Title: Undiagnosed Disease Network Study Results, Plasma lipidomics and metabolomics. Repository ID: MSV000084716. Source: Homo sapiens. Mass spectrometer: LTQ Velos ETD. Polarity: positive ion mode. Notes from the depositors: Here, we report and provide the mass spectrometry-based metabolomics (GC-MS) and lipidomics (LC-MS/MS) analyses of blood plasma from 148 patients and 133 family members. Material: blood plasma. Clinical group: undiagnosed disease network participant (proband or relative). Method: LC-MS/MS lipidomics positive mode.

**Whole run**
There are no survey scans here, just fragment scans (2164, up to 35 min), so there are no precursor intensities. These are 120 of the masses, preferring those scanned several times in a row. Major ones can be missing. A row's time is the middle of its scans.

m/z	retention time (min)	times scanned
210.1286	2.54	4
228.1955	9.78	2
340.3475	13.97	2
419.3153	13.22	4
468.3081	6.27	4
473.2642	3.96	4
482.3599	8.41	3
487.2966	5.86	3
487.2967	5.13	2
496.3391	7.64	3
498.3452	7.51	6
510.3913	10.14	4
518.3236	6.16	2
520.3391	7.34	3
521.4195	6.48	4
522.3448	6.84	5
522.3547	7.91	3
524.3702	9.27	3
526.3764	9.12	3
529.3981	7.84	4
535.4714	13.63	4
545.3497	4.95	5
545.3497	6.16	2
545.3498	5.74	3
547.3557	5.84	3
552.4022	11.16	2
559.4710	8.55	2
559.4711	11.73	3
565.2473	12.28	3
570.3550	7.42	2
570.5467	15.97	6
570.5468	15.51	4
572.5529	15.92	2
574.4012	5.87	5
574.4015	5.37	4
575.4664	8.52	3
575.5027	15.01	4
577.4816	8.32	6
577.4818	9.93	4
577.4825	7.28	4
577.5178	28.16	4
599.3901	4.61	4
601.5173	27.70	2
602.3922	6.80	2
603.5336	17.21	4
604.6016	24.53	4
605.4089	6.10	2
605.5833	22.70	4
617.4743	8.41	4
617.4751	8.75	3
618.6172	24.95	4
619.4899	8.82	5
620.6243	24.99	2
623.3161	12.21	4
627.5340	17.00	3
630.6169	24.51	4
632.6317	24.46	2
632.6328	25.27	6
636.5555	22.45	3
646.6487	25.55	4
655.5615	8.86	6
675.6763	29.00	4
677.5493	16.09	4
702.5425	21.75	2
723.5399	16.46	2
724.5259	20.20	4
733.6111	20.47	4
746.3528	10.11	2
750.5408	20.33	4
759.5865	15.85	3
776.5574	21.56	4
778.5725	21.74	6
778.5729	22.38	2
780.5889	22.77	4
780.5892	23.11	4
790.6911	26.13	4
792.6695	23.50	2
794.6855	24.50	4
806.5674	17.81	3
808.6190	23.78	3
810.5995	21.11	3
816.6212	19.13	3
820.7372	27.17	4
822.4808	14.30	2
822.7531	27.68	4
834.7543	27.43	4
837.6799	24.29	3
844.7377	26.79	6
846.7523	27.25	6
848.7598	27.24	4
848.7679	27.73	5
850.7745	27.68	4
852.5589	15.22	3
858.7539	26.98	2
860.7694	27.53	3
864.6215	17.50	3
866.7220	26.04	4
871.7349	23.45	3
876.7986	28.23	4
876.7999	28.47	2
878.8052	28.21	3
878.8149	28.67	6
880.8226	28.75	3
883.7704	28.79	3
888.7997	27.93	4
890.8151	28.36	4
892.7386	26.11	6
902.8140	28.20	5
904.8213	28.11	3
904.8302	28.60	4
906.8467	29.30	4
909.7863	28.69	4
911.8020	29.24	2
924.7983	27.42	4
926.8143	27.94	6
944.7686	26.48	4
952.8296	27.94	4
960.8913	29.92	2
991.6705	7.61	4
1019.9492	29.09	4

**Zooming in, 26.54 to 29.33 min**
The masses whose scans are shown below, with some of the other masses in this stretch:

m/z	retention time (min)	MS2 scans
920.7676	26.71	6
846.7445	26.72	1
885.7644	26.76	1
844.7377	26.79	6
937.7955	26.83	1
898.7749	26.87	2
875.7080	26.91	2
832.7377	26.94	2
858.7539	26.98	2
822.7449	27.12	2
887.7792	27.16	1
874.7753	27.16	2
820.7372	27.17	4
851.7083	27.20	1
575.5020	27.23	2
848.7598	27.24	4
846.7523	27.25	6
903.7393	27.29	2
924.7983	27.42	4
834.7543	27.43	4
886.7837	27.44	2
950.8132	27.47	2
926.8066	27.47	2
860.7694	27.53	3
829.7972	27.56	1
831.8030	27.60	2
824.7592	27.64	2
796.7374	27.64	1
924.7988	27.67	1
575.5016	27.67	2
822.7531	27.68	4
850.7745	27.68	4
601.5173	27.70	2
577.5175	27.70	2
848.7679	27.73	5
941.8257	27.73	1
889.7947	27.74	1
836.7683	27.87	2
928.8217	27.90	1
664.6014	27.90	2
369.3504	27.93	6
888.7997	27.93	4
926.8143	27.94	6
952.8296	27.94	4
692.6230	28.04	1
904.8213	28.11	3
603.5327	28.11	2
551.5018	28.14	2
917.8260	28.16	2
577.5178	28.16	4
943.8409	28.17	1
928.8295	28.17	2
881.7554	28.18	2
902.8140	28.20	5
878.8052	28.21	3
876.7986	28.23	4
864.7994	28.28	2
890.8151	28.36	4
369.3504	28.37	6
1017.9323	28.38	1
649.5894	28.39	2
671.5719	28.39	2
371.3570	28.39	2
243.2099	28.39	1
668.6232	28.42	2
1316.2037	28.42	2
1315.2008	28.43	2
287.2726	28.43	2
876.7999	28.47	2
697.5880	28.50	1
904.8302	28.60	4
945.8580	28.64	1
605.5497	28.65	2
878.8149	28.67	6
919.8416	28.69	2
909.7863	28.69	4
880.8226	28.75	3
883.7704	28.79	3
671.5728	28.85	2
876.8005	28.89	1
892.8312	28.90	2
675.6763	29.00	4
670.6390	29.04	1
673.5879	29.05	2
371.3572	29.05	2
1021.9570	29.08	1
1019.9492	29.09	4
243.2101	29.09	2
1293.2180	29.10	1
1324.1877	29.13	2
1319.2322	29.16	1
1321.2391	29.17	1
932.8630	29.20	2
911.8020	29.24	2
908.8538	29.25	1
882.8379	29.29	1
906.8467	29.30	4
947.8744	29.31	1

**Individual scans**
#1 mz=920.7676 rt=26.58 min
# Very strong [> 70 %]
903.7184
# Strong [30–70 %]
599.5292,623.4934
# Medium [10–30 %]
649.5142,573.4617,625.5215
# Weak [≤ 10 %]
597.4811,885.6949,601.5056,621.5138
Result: Ion formula probably C59H102NO6+.

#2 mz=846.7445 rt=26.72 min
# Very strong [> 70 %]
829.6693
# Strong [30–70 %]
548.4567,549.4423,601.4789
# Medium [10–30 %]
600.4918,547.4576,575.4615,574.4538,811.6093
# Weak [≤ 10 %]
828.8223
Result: Ion formula probably C53H98NO6+. The selected precursor is its M+2 isotope peak.

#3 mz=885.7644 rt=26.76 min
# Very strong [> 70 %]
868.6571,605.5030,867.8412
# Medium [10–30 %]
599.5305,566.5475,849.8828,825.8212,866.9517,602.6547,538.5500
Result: Ion formula probably C55H101N2O6+. Another ion of the same compound would help confirm this.

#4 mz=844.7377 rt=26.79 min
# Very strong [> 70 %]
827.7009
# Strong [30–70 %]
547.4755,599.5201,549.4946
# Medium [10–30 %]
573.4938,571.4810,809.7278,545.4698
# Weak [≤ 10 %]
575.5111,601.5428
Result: Ion formula C53H98NO6+; adduct and structure open. A better scan would help confirm this.

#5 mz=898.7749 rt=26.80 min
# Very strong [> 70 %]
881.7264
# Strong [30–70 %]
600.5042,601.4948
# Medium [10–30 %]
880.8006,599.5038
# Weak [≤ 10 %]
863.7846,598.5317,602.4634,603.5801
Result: Ion formula C57H102NO6+; adduct and structure open. The selected precursor is its M+2 isotope peak.

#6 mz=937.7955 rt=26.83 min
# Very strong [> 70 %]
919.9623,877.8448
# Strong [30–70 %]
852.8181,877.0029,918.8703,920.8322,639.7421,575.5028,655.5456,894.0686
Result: Ion formula probably C59H105N2O6+. Another ion of the same compound would help confirm this.

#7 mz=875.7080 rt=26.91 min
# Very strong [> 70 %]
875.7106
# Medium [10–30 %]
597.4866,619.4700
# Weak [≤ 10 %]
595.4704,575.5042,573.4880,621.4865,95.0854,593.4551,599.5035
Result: Likely formula C55H96O6 ([M+Na]+, ion C55H96NaO6+).

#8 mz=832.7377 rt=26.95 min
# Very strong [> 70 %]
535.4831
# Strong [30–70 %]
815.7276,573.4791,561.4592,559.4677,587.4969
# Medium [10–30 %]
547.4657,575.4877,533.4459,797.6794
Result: Ion formula C52H98NO6+; adduct and structure open.

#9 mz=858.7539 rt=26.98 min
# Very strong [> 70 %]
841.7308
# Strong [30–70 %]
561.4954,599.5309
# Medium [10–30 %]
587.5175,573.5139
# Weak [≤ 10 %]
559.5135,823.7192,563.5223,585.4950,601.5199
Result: Ion formula C54H100NO6+; adduct and structure open.

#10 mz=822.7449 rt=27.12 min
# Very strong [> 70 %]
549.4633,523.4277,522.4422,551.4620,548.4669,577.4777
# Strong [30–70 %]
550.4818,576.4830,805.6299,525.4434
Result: Ion formula probably C51H98NO6+. The selected precursor is its M+2 isotope peak.

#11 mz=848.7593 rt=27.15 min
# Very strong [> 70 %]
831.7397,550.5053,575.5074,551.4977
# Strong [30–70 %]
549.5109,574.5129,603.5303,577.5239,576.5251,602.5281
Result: Ion formula probably C53H100NO6+. The selected precursor is its M+2 isotope peak.

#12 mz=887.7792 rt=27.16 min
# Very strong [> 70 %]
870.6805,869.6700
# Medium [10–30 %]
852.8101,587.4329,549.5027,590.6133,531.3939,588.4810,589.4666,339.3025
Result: Ion formula probably C55H103N2O6+. Another ion of the same compound would help confirm this.

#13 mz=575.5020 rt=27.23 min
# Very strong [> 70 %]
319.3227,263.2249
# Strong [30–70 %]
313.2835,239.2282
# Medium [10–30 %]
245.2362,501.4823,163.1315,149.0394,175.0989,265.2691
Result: Ion formula C37H67O4+; adduct and structure open. A better scan would help confirm this. Much of the strong signal is not assigned to this ion.

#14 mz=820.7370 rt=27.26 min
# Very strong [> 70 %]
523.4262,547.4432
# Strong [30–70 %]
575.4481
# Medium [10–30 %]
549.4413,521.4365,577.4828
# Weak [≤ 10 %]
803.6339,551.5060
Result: Ion formula probably C51H98NO6+. A better scan would help confirm this. Much of the strong signal is not assigned to this ion.

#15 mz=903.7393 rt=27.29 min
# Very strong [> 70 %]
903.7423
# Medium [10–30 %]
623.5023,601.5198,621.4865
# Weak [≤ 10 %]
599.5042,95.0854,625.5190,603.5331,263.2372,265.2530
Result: Likely formula C57H100O6 ([M+Na]+, ion C57H100NaO6+). Likely class: Glycerolipids.

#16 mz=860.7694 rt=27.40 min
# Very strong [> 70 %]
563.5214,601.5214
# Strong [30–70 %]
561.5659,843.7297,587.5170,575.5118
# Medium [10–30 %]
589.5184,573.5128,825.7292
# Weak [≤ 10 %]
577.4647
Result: Ion formula C54H102NO6+; adduct and structure open.

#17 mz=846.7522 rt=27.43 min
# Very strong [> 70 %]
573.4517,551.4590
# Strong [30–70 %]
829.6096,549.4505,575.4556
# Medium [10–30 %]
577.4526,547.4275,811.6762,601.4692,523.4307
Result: Ion formula C53H100NO6+; adduct and structure open. A better scan would help confirm this. Much of the strong signal is not assigned to this ion.

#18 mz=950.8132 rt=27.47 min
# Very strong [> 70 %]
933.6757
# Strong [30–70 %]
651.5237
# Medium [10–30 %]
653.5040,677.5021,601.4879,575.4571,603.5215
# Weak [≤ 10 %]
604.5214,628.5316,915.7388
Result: Ion formula probably C61H108NO6+. A better scan would help confirm this. Much of the strong signal is not assigned to this ion.

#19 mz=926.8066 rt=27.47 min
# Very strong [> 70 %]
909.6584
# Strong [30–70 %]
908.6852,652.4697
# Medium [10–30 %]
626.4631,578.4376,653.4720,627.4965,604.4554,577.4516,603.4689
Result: Ion formula C59H106NO6+; adduct and structure open. The selected precursor is its M+2 isotope peak.

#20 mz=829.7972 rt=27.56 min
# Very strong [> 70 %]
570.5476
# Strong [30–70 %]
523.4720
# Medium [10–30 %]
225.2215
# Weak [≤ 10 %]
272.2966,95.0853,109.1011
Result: By mass alone: 109.1011 C8H13+, 95.0853 C7H11+. No confident formula. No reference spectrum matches.

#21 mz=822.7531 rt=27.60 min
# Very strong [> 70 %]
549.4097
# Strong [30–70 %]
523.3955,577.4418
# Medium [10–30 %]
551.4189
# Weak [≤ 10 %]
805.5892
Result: Ion formula C51H100NO6+; adduct and structure open. A better scan would help confirm this. Much of the strong signal is not assigned to this ion.

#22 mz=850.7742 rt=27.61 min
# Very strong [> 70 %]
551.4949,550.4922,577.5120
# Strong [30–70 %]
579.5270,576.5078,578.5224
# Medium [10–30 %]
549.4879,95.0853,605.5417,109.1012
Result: Ion formula C53H102NO6+; adduct and structure open. The selected precursor is its M+2 isotope peak.

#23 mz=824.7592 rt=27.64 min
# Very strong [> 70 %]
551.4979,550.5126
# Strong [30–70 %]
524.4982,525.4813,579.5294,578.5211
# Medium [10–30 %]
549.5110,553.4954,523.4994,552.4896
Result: Ion formula probably C51H100NO6+. The selected precursor is its M+2 isotope peak.

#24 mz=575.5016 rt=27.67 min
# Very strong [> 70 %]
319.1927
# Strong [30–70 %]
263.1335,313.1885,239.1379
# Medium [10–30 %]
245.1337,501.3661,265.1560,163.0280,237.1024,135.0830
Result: Ion formula C37H67O4+; adduct and structure open. A better scan would help confirm this. Much of the strong signal is not assigned to this ion.

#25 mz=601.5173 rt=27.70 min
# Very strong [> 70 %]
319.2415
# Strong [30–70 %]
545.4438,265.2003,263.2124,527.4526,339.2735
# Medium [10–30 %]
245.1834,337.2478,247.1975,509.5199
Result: Ion formula probably C39H69O4+. A better scan would help confirm this. Much of the strong signal is not assigned to this ion.

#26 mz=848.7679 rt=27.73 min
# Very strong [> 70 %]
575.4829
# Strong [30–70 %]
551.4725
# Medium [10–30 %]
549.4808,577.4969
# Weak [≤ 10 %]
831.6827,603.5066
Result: Ion formula C53H102NO6+; adduct and structure open. A better scan would help confirm this. Much of the strong signal is not assigned to this ion.

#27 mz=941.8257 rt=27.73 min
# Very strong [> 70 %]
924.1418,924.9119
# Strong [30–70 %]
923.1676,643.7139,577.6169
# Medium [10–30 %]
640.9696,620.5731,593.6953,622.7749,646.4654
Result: Ion formula probably C59H109N2O6+. Another ion of the same compound would help confirm this.

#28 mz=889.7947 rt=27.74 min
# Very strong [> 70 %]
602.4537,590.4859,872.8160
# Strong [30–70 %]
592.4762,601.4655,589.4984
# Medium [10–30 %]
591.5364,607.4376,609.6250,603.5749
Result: Ion formula probably C55H105N2O6+. Another ion of the same compound would help confirm this.

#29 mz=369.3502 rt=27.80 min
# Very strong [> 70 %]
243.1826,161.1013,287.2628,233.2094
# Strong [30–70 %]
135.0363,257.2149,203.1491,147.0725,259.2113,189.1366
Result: Ion formula C27H45+; adduct and structure open. A better scan would help confirm this. Much of the strong signal is not assigned to this ion.

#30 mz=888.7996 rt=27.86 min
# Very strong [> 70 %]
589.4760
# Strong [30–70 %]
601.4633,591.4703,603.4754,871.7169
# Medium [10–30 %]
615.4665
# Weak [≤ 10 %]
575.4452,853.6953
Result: Ion formula probably C56H106NO6+. Much of the strong signal is not assigned to this ion.

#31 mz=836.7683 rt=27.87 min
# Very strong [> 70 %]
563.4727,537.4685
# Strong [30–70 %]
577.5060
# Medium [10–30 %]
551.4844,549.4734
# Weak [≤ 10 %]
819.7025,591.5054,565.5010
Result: Ion formula C52H102NO6+; adduct and structure open. A better scan would help confirm this. Much of the strong signal is not assigned to this ion.

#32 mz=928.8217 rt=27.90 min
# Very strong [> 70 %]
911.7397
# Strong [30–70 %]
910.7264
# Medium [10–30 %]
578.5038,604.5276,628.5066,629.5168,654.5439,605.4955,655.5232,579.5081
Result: Ion formula probably C59H108NO6+. The selected precursor is its M+2 isotope peak.

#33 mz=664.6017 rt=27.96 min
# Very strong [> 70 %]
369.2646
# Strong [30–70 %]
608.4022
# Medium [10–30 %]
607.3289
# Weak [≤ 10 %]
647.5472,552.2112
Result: Ion formula probably C45H78NO2+.

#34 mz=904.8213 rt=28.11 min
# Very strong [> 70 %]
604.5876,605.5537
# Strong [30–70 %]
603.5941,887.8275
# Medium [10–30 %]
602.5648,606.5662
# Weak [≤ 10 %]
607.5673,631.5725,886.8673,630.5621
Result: Ion formula probably C57H108NO6+. The selected precursor is its M+2 isotope peak.

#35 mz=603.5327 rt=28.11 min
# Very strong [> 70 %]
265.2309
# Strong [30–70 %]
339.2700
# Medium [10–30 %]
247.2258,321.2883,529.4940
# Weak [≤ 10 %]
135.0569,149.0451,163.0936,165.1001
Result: Ion formula probably C39H71O4+. A better scan would help confirm this. Much of the strong signal is not assigned to this ion.

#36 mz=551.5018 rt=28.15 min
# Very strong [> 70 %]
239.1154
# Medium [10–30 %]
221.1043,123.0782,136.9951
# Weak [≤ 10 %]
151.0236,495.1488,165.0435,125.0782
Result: Ion formula C35H67O4+; adduct and structure open. A better scan would help confirm this. Much of the strong signal is not assigned to this ion.

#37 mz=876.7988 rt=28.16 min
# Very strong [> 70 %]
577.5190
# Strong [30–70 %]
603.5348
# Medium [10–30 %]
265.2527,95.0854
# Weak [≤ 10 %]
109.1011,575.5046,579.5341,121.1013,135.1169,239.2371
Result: [M+NH4]+ of TG 52:2, C55H102O6 (rule-based lipid annotation).

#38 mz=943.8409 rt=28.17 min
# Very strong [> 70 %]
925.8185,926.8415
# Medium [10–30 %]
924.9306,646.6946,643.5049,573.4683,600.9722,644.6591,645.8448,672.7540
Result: Ion formula probably C59H111N2O6+. Another ion of the same compound would help confirm this.

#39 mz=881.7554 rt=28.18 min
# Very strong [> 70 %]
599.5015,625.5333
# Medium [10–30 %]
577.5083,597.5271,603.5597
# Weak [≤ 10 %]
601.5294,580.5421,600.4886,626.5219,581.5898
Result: Comes out with scan 37, and together they fit one molecule, C55H102O6, as [M+NH4]+ there and [M+Na]+ here. So this ion is probably C55H102NaO6+.

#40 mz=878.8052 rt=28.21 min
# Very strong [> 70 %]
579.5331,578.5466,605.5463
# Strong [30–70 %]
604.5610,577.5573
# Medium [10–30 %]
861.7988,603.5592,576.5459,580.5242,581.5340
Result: Ion formula probably C55H106NO6+. The selected precursor is its M+2 isotope peak.

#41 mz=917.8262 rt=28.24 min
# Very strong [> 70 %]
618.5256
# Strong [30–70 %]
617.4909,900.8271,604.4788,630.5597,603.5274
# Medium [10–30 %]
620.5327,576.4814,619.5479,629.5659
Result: Ion formula probably C57H109N2O6+. Another ion of the same compound would help confirm this.

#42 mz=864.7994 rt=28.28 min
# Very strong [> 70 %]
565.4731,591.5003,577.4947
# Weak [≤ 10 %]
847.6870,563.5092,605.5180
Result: Ion formula probably C54H106NO6+. A better scan would help confirm this. Much of the strong signal is not assigned to this ion.

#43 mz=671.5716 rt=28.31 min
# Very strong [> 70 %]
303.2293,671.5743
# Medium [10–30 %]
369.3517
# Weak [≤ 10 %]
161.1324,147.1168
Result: A weak lead: CE 18:2, C45H76O2, [M+Na]+.

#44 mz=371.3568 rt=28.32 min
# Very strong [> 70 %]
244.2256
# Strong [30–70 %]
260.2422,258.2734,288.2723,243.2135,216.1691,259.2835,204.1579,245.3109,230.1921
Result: No confident formula. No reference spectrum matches.

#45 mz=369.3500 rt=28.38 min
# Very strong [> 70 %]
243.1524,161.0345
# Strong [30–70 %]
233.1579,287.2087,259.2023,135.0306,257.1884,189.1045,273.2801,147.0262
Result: Ion formula probably C27H45+. A better scan would help confirm this. Much of the strong signal is not assigned to this ion.

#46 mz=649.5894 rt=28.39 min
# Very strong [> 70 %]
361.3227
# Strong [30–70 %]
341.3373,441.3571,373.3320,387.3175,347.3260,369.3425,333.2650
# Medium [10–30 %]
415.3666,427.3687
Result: Elutes with scan 43, and the two masses fit one molecule, C45H76O2, as [M+Na]+ there and [M+H]+ here. That would make the ion C45H77O2+.

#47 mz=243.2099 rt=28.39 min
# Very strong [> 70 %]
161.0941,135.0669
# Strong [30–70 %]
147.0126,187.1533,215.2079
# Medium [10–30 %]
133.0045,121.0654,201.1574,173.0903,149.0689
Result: Ion formula C18H27+; adduct and structure open. A better scan would help confirm this. Much of the strong signal is not assigned to this ion.

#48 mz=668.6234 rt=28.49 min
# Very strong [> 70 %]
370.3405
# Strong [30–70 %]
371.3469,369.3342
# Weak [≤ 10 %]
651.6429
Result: Ion formula probably C45H80NO2+. The selected precursor is its M+2 isotope peak.

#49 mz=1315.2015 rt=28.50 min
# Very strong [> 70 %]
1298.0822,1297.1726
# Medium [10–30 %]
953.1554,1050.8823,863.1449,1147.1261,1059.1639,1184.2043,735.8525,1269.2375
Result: Ion formula C90H156NO4+; adduct and structure open. Another ion of the same compound would help confirm this.

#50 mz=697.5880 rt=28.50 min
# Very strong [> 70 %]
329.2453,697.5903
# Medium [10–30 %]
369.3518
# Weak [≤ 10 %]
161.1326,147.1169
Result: Likely formula C47H78O2 ([M+Na]+, ion C47H78NaO2+).

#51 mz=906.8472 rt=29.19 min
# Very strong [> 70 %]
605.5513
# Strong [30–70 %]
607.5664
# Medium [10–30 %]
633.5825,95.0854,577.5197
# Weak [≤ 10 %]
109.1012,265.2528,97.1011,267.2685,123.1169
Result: Lipid: TG 54:1 (C57H108O6, [M+NH4]+).

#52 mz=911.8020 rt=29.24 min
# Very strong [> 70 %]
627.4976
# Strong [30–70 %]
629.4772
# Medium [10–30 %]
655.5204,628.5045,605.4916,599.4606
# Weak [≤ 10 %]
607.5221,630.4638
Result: Elutes with scan 51, and the two masses fit one molecule, C57H108O6, as [M+NH4]+ there and [M+Na]+ here. The ion is then C57H108NaO6+.

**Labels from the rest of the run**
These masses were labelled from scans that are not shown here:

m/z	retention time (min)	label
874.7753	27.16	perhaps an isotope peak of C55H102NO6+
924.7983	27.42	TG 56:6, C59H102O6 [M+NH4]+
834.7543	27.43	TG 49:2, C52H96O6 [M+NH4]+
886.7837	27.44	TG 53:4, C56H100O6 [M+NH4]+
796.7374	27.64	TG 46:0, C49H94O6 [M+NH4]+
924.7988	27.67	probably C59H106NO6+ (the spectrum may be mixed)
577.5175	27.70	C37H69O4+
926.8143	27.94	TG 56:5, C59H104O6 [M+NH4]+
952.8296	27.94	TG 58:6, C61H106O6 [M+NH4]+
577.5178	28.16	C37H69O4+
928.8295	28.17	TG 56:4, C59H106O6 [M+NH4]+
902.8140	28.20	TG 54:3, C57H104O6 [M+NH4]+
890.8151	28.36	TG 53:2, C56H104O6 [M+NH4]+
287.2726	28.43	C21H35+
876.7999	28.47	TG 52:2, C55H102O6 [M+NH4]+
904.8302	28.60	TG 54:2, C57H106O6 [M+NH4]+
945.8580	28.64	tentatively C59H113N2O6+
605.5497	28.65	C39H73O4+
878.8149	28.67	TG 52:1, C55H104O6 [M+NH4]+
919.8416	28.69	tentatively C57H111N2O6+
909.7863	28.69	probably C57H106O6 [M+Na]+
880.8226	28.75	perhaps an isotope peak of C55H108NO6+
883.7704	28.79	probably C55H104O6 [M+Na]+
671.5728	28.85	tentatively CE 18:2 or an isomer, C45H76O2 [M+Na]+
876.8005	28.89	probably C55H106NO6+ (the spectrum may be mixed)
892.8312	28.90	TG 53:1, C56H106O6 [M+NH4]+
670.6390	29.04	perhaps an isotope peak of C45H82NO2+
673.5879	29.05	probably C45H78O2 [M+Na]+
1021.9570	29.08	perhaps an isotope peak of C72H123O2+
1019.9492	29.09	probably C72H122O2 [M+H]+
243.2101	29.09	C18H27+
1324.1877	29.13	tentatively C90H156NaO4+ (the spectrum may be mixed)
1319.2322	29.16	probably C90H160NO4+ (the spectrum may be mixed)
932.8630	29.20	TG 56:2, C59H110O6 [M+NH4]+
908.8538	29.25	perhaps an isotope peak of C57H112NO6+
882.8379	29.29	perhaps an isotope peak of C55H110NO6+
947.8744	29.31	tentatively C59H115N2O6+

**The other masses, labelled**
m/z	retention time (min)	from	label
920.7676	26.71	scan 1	tentatively C59H102NO6+
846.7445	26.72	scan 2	perhaps an isotope peak of C53H98NO6+
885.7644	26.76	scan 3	tentatively C55H101N2O6+
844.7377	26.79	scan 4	probably C53H98NO6+
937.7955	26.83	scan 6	tentatively C59H105N2O6+
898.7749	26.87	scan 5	perhaps an isotope peak of C57H102NO6+
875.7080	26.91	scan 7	probably C55H96O6 [M+Na]+
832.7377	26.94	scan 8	probably C52H98NO6+
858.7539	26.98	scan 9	C54H100NO6+
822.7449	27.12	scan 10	perhaps an isotope peak of C51H98NO6+
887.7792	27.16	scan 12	tentatively C55H103N2O6+
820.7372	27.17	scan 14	tentatively C51H98NO6+ (the spectrum may be mixed)
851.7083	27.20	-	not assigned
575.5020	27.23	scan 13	probably C37H67O4+ (the spectrum may be mixed)
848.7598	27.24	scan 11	perhaps an isotope peak of C53H100NO6+
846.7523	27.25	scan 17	probably C53H100NO6+ (the spectrum may be mixed)
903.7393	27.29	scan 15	probably C57H100O6 [M+Na]+
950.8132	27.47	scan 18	tentatively C61H108NO6+ (the spectrum may be mixed)
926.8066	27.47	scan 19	perhaps an isotope peak of C59H106NO6+
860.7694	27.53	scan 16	probably C54H102NO6+
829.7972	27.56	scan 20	not assigned
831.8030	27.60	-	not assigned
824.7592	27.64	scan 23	perhaps an isotope peak of C51H100NO6+
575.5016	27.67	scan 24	probably C37H67O4+ (the spectrum may be mixed)
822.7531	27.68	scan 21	probably C51H100NO6+ (the spectrum may be mixed)
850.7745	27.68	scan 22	perhaps an isotope peak of C53H102NO6+
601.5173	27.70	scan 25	tentatively C39H69O4+ (the spectrum may be mixed)
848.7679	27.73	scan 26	probably C53H102NO6+ (the spectrum may be mixed)
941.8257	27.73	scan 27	tentatively C59H109N2O6+
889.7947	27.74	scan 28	tentatively C55H105N2O6+
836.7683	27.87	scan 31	probably C52H102NO6+ (the spectrum may be mixed)
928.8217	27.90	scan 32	perhaps an isotope peak of C59H108NO6+
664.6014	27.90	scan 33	tentatively C45H78NO2+
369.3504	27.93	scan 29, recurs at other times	probably C27H45+ (the spectrum may be mixed) (perhaps background, or a peak's tail)
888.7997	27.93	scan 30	tentatively C56H106NO6+ (the spectrum may be mixed)
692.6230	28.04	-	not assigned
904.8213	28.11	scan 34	perhaps an isotope peak of C57H108NO6+
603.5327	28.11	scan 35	tentatively C39H71O4+ (the spectrum may be mixed)
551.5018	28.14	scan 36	probably C35H67O4+ (the spectrum may be mixed)
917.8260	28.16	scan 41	tentatively C57H109N2O6+
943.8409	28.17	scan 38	tentatively C59H111N2O6+
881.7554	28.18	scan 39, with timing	probably [M+Na]+ of the molecule that gives 876.7986 (TG 52:2)
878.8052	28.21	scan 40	perhaps an isotope peak of C55H106NO6+
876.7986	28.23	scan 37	TG 52:2, C55H102O6 [M+NH4]+
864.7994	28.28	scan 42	tentatively C54H106NO6+ (the spectrum may be mixed)
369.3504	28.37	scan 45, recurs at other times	tentatively C27H45+ (the spectrum may be mixed) (perhaps background, or a peak's tail)
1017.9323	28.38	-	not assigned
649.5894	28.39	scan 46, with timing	probably [M+H]+ of the molecule that gives 671.5719 (tentatively CE 18:2)
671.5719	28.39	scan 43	tentatively CE 18:2, C45H76O2 [M+Na]+
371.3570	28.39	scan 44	not assigned
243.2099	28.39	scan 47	probably C18H27+ (the spectrum may be mixed)
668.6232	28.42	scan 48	perhaps an isotope peak of C45H80NO2+
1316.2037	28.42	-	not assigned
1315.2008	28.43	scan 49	probably C90H156NO4+
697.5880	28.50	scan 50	probably C47H78O2 [M+Na]+
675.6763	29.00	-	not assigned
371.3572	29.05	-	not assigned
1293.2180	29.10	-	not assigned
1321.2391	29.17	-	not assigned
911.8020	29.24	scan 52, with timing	probably [M+Na]+ of the molecule that gives 906.8467 (TG 54:1)
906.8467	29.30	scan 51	TG 54:1, C57H108O6 [M+NH4]+

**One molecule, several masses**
- At 28.23 min, 2 masses probably come from one molecule, TG 52:2 (C55H102O6): 876.7986 [M+NH4]+ and 881.7554 [M+Na]+.
- At 28.39 min, 2 masses probably come from one molecule, tentatively CE 18:2 (C45H76O2): 671.5719 [M+Na]+ and 649.5894 [M+H]+.
- At 29.30 min, 2 masses probably come from one molecule, TG 54:1 (C57H108O6): 906.8467 [M+NH4]+ and 911.8020 [M+Na]+.